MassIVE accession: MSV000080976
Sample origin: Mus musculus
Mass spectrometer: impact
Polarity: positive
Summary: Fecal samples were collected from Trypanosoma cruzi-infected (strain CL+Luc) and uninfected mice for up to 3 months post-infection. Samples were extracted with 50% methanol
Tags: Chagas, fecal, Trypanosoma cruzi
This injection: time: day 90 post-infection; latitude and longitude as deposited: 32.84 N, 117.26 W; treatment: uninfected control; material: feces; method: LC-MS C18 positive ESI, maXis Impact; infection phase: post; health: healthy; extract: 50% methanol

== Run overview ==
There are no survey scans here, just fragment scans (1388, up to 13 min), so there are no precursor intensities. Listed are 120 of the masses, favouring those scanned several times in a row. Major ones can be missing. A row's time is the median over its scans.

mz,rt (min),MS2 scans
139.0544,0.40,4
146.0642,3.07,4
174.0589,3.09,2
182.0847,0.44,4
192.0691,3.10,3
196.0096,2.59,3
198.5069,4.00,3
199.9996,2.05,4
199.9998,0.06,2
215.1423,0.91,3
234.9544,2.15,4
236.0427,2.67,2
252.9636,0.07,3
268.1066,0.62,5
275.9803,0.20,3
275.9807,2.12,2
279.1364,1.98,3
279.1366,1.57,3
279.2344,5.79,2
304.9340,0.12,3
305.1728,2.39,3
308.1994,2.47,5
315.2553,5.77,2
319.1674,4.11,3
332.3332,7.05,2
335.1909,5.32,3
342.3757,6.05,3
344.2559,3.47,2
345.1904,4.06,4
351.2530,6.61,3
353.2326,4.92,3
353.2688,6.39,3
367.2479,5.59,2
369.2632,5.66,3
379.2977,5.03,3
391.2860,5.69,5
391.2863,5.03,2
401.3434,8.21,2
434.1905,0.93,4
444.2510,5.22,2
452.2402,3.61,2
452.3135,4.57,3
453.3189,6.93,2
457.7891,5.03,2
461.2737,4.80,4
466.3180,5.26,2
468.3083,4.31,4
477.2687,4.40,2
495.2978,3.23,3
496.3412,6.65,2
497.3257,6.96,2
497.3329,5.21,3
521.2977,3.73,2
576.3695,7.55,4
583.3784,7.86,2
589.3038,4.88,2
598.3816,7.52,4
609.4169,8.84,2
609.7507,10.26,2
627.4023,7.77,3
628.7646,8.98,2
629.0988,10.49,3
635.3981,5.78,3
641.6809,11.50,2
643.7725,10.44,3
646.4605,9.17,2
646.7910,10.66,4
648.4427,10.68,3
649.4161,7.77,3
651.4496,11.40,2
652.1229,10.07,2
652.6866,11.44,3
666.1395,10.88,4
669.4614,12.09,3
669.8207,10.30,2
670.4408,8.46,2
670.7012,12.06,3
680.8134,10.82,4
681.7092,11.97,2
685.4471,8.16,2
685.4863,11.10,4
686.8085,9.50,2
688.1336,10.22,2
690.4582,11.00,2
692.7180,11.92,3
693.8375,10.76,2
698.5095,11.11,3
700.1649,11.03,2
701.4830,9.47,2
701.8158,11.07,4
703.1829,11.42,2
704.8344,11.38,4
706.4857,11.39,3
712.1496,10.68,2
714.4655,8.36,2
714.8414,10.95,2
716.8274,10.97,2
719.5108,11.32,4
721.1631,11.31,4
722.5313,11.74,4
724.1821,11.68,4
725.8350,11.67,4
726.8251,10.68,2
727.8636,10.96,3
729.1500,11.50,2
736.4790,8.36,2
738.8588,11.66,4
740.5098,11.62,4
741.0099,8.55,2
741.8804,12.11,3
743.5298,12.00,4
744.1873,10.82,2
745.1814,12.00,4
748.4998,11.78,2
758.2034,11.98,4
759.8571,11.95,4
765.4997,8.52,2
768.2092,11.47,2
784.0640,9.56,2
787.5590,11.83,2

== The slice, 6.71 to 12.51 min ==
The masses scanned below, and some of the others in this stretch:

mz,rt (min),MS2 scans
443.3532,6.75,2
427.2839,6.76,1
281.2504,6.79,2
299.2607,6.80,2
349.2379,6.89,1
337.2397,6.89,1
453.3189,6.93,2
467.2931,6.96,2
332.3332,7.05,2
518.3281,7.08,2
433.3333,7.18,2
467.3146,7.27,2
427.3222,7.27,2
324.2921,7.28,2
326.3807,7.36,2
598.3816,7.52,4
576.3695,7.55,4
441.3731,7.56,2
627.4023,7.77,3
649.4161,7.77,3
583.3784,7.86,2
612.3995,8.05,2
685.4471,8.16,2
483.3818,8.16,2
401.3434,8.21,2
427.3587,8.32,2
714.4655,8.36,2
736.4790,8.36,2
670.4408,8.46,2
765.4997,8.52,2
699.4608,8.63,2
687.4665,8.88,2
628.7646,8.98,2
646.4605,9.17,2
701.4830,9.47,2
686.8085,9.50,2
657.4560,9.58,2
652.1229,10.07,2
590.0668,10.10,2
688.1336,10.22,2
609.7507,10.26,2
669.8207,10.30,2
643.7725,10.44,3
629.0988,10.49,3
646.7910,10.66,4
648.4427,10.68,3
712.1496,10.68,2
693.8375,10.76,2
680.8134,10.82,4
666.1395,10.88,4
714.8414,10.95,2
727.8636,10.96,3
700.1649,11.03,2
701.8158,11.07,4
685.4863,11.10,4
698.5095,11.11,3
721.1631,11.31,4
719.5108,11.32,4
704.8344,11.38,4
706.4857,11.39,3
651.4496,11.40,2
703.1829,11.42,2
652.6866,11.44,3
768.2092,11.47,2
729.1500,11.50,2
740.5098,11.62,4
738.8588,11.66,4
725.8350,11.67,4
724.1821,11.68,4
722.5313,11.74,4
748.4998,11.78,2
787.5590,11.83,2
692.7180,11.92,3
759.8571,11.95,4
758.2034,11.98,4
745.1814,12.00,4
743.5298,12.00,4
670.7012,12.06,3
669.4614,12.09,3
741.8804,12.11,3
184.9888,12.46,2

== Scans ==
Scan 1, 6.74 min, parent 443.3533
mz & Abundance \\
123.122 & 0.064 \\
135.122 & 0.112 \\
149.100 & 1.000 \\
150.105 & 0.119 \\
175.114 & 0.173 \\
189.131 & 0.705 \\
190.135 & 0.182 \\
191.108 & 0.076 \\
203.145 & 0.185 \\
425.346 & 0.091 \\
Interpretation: Best ion formula, uncertain: C29H47O3+. A better scan would help confirm this. Some main peaks are unassigned, so the spectrum may be mixed.

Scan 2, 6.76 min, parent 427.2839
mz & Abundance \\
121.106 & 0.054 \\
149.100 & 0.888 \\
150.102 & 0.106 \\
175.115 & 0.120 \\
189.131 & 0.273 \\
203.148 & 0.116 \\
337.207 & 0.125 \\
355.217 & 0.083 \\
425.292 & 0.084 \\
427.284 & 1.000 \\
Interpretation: Best ion formula, uncertain: C25H40NaO4+. This ion alone may not settle the call. Some main peaks are unassigned, so the spectrum may be mixed.

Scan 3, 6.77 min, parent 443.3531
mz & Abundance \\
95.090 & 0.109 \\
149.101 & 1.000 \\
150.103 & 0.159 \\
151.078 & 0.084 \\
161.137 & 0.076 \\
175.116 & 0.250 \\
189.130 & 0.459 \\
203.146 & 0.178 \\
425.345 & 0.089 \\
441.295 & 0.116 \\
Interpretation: Best ion formula, uncertain: C29H47O3+. A better scan would help confirm this. Some main peaks are unassigned, so the spectrum may be mixed.

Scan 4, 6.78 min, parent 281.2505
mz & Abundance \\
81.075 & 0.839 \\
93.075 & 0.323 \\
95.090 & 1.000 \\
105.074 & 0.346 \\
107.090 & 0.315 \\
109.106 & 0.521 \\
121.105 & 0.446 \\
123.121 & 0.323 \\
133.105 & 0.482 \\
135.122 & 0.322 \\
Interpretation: Ion formula C18H33O2+; adduct and structure open. Some main peaks are unassigned, so the spectrum may be mixed.

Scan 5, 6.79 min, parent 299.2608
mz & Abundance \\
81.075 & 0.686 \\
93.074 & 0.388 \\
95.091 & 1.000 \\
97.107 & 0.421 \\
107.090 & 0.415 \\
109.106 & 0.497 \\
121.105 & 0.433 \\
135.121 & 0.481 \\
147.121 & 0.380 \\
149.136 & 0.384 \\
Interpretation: Ion formula C18H35O3+; adduct and structure open. A better scan would help confirm this. Some main peaks are unassigned, so the spectrum may be mixed.

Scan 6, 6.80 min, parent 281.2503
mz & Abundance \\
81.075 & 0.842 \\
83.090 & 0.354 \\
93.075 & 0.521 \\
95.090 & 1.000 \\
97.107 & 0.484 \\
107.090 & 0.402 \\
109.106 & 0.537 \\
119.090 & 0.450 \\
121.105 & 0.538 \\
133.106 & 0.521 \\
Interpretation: Best ion formula, uncertain: C18H33O2+. A better scan would help confirm this. Some main peaks are unassigned, so the spectrum may be mixed.

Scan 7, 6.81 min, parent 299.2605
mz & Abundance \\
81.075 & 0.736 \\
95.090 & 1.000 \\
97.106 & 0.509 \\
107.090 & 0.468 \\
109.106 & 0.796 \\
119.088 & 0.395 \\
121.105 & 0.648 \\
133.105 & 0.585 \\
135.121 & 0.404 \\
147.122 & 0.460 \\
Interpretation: Ion formula C18H35O3+; adduct and structure open. A better scan would help confirm this. Some main peaks are unassigned, so the spectrum may be mixed.

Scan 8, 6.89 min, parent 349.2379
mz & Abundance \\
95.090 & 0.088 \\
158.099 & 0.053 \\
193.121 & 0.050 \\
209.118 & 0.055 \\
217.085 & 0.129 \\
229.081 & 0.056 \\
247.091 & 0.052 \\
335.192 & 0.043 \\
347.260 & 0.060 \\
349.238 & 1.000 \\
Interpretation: Best ion formula, uncertain: C21H33O4+. A better scan would help confirm this.

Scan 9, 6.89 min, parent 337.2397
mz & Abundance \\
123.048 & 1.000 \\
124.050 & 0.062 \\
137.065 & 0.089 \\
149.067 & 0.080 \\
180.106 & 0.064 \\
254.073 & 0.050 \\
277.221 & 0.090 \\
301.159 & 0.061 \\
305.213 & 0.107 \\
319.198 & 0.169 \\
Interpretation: Precursor loses CH4O to 305.213. Best ion formula, uncertain: C20H33O4+. Some main peaks are unassigned, so the spectrum may be mixed.

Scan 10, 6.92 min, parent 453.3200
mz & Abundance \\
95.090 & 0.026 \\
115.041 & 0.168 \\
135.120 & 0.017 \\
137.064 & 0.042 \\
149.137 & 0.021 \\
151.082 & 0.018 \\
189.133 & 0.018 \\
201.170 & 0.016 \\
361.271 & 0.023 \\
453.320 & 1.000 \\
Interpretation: Ion C24H46NaO6+, likely [M+Na]+ of C24H46O6; structure open. A better scan would help confirm this. Confidence 0.88.

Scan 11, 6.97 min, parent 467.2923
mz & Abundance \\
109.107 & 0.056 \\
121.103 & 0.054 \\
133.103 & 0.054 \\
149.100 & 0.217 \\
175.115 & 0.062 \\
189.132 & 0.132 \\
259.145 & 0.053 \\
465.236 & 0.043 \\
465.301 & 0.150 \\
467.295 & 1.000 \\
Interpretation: Unknown.

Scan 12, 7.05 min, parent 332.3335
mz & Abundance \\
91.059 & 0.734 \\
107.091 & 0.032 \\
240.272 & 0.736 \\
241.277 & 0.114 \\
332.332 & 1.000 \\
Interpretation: Benzyl-dimethyl-tetradecylammonium, CCCCCCCCCCCCCC[N+](C)(C)Cc1ccccc1 or a close isomer (C23H42N, [M]+).

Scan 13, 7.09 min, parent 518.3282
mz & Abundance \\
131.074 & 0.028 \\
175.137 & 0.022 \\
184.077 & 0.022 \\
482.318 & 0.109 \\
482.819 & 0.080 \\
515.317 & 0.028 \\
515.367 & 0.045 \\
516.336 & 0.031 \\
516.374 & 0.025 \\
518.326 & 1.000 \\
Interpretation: Best ion formula, uncertain: C26H49NO7P+. A better scan would help confirm this.

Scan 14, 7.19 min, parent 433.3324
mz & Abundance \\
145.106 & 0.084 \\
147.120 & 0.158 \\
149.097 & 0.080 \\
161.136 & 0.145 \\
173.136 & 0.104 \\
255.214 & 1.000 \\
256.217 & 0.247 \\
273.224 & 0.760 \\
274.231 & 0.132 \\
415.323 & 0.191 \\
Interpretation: Precursor loses H2O to 415.323. Best ion formula, uncertain: C27H45O4+. A better scan would help confirm this. Confidence 0.89.
Possible structures for C27H44O4 [M+H]+ (probability):
- CC1COC(C2(O)OC3CC4C5CCC6CC(O)CCC6(C)C5CCC4(C)C3C2C)C1: 0.17
- CC1COC2(OC3CC4C5CCC6CC(O)CCC6(C)C5CCC4(C)C3C2C)C(O)C1: 0.04
- Barbourgenin, CC1C2C(CC3C4CCC5CC(O)CCC5(C)C4CCC32C)OC12CCC(CO)CO2: 0.04
- not listed: 0.75

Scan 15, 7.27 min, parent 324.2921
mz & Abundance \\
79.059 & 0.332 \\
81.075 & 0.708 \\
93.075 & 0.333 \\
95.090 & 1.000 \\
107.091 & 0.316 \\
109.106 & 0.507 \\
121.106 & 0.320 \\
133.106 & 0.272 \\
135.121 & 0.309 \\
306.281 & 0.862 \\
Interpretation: Precursor loses H2O to 306.281. Best ion formula, uncertain: C20H38NO2+. A better scan would help confirm this. Some main peaks are unassigned, so the spectrum may be mixed.

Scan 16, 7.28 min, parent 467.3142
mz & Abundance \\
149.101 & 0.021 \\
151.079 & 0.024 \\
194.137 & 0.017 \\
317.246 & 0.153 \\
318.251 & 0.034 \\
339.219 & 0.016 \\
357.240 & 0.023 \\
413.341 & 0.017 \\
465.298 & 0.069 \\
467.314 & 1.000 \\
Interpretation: Best ion formula, uncertain: C28H44NaO4+. A better scan would help confirm this.

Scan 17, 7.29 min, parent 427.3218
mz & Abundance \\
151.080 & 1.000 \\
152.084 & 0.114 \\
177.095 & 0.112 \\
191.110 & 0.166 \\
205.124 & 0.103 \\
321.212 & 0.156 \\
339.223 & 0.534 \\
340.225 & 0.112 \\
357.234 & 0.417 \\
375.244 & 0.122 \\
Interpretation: Best ion formula, uncertain: C28H43O3+. Some main peaks are unassigned, so the spectrum may be mixed.

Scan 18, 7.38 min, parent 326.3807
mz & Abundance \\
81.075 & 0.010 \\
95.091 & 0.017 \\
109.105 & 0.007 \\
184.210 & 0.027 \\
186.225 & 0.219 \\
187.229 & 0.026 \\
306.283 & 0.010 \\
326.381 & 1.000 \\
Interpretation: Best ion formula, uncertain: C22H48N+. A better scan would help confirm this.

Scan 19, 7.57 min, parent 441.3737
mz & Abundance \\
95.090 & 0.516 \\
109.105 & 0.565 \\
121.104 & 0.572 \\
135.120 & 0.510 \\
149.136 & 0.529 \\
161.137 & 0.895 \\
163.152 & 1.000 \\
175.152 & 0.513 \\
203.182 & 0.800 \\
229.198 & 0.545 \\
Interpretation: Ion formula C30H49O2+; adduct and structure open. A better scan would help confirm this. Some main peaks are unassigned, so the spectrum may be mixed.

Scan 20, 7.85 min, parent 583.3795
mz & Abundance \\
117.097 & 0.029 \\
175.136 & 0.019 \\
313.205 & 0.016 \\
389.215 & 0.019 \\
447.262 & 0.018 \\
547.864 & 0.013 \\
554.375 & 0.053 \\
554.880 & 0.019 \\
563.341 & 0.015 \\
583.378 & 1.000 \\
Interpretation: Unassigned.

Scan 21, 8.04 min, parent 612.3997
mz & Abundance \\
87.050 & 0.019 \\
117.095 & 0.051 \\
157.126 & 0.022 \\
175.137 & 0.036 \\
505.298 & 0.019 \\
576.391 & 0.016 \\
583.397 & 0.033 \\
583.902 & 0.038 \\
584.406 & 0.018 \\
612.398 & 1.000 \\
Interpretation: Precursor loses CO to 584.406.

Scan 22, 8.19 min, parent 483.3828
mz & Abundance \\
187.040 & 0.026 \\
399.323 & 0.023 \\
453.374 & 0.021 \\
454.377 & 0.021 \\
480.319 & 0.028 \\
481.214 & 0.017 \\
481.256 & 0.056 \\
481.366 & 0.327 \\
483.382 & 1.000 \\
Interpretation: Best ion formula, uncertain: C30H52NaO3+. A better scan would help confirm this.

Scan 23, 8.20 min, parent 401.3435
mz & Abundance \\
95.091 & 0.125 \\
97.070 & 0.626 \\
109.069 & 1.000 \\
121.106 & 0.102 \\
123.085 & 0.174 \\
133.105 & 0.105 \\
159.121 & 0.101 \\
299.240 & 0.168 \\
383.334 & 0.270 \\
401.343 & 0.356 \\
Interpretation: Precursor loses H2O to 383.334. Fragments: 383.334 C27H43O+, 299.240 C21H31O+. Ion C27H45O2+, likely [M+H]+ of C27H44O2; structure open. Some main peaks are unassigned, so the spectrum may be mixed.

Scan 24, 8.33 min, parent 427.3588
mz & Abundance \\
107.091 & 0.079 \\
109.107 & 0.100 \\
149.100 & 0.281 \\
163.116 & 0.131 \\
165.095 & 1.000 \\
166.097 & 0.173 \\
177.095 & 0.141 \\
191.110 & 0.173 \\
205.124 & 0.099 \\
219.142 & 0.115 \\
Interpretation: Ion formula C29H47O2+; adduct and structure open. A better scan would help confirm this. Some main peaks are unassigned, so the spectrum may be mixed.

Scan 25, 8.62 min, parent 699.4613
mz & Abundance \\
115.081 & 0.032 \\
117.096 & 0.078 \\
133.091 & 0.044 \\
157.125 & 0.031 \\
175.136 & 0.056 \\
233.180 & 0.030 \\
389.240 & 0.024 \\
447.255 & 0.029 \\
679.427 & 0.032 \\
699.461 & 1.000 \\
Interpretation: Unassigned.

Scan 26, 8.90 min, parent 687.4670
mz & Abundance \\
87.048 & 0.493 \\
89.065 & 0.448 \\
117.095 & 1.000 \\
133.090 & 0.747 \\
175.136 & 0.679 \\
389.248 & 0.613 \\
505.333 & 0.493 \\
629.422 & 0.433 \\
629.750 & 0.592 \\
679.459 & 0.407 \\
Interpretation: Not annotated.

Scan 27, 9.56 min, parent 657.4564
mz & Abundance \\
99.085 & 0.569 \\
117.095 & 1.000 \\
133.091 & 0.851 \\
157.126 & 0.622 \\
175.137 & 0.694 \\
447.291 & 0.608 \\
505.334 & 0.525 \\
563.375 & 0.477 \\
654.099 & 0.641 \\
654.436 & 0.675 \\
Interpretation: Best ion formula, uncertain: C34H66NaO10+. This spectrum alone may not be enough to confirm it. Some main peaks are unassigned, so the spectrum may be mixed.

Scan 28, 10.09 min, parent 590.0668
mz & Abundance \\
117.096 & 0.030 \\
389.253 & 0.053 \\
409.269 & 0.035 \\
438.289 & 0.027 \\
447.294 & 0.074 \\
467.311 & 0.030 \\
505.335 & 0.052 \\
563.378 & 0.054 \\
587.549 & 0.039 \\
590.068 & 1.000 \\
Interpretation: Likely inorganic or metal-containing ion. A better scan would help confirm this. Confidence 0.78.

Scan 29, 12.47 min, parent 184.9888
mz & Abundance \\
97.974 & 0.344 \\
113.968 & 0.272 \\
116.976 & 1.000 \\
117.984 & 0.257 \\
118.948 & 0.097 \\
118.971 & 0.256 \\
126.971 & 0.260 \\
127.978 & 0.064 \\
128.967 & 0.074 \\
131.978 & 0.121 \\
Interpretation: Likely inorganic or metal-containing ion. Confidence 0.80.

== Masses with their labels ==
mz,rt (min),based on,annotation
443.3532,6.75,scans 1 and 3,tentatively C29H47O3+ (the spectrum may be mixed)
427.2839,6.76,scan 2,tentatively C25H40NaO4+ (the spectrum may be mixed)
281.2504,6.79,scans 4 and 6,probably C18H33O2+ (the spectrum may be mixed)
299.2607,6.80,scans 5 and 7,probably C18H35O3+ (the spectrum may be mixed)
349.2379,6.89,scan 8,tentatively C21H33O4+
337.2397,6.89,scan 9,tentatively C20H33O4+ (the spectrum may be mixed)
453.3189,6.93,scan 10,probably C24H46O6 [M+Na]+
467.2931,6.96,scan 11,unlabelled
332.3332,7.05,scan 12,"likely Benzyl-dimethyl-tetradecylammonium or an isomer, C23H42N [M]+, usually a lab contaminant"
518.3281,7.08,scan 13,"tentatively C26H49NO7P+, in a PEG-type series, so probably a contaminant"
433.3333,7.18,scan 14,tentatively C27H45O4+
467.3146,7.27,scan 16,tentatively C28H44NaO4+
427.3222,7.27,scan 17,tentatively C28H43O3+ (the spectrum may be mixed)
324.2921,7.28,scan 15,tentatively C20H38NO2+ (the spectrum may be mixed)
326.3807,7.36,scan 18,tentatively C22H48N+
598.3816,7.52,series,"probably an ethoxylated polymer, in a series with steps of C2H4O"
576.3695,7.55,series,"probably an ethoxylated polymer, in a series with steps of C2H4O"
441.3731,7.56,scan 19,probably C30H49O2+ (the spectrum may be mixed)
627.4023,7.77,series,"probably an ethoxylated polymer, in a series with steps of C2H4O"
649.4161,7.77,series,"probably an ethoxylated polymer, in a series with steps of C2H4O"
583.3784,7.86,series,"probably an ethoxylated polymer, in a series with steps of C2H4O"
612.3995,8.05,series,"probably an ethoxylated polymer, in a series with steps of C2H4O"
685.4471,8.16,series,"probably an ethoxylated polymer, in a series with steps of C2H4O"
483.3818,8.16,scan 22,tentatively C30H52NaO3+
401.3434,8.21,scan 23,probably C27H44O2 [M+H]+ (the spectrum may be mixed)
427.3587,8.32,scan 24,probably C29H47O2+ (the spectrum may be mixed)
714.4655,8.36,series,"probably an ethoxylated polymer, in a series with steps of C2H4O"
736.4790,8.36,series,"probably an ethoxylated polymer, in a series with steps of C2H4O"
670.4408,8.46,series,"probably an ethoxylated polymer, in a series with steps of C2H4O"
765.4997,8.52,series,"probably an ethoxylated polymer, in a series with steps of C2H4O"
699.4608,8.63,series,"probably an ethoxylated polymer, in a series with steps of C2H4O"
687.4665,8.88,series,"probably an ethoxylated polymer, in a series with steps of C2H4O"
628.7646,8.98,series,"probably an ethoxylated polymer, in a series with steps of C2H4O"
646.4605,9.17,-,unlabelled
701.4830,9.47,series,"probably an ethoxylated polymer, in a series with steps of C2H4O"
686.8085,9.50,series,"probably an ethoxylated polymer, in a series with steps of C2H4O"
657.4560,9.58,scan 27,"tentatively C34H66NaO10+ (the spectrum may be mixed), in a PEG-type series, so probably a contaminant"
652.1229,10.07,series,"probably an ethoxylated polymer, in a series with steps of C2H4O"
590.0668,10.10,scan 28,probably an inorganic or metal-containing ion
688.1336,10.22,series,"probably an ethoxylated polymer, in a series with steps of C2H4O"
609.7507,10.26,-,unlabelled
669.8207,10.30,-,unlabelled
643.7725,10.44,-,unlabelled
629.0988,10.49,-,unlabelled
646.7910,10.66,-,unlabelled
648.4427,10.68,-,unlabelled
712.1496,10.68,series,"probably an ethoxylated polymer, in a series with steps of C2H4O"
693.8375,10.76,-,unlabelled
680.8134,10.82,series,"probably an ethoxylated polymer, in a series with steps of C2H4O"
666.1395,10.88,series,"probably an ethoxylated polymer, in a series with steps of C2H4O"
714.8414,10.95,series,"probably an ethoxylated polymer, in a series with steps of C2H4O"
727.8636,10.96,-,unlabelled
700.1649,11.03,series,"probably an ethoxylated polymer, in a series with steps of C2H4O"
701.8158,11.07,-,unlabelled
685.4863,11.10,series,"probably an ethoxylated polymer, in a series with steps of C2H4O"
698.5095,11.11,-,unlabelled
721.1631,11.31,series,"probably an ethoxylated polymer, in a series with steps of C2H4O"
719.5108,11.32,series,"probably an ethoxylated polymer, in a series with steps of C2H4O"
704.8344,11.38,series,"probably an ethoxylated polymer, in a series with steps of C2H4O"
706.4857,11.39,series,"probably an ethoxylated polymer, in a series with steps of C2H4O"
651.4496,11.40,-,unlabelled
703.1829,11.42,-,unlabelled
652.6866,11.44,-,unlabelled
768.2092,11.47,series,"probably an ethoxylated polymer, in a series with steps of C2H4O"
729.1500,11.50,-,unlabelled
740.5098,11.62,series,"probably an ethoxylated polymer, in a series with steps of C2H4O"
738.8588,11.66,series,"probably an ethoxylated polymer, in a series with steps of C2H4O"
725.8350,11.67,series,"probably an ethoxylated polymer, in a series with steps of C2H4O"
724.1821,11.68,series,"probably an ethoxylated polymer, in a series with steps of C2H4O"
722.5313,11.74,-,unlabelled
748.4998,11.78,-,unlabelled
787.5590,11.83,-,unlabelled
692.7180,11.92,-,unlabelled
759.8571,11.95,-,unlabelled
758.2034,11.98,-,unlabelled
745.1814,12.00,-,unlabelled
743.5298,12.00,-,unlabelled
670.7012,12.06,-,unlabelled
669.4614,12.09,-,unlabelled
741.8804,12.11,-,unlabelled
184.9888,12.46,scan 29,probably an inorganic or metal-containing ion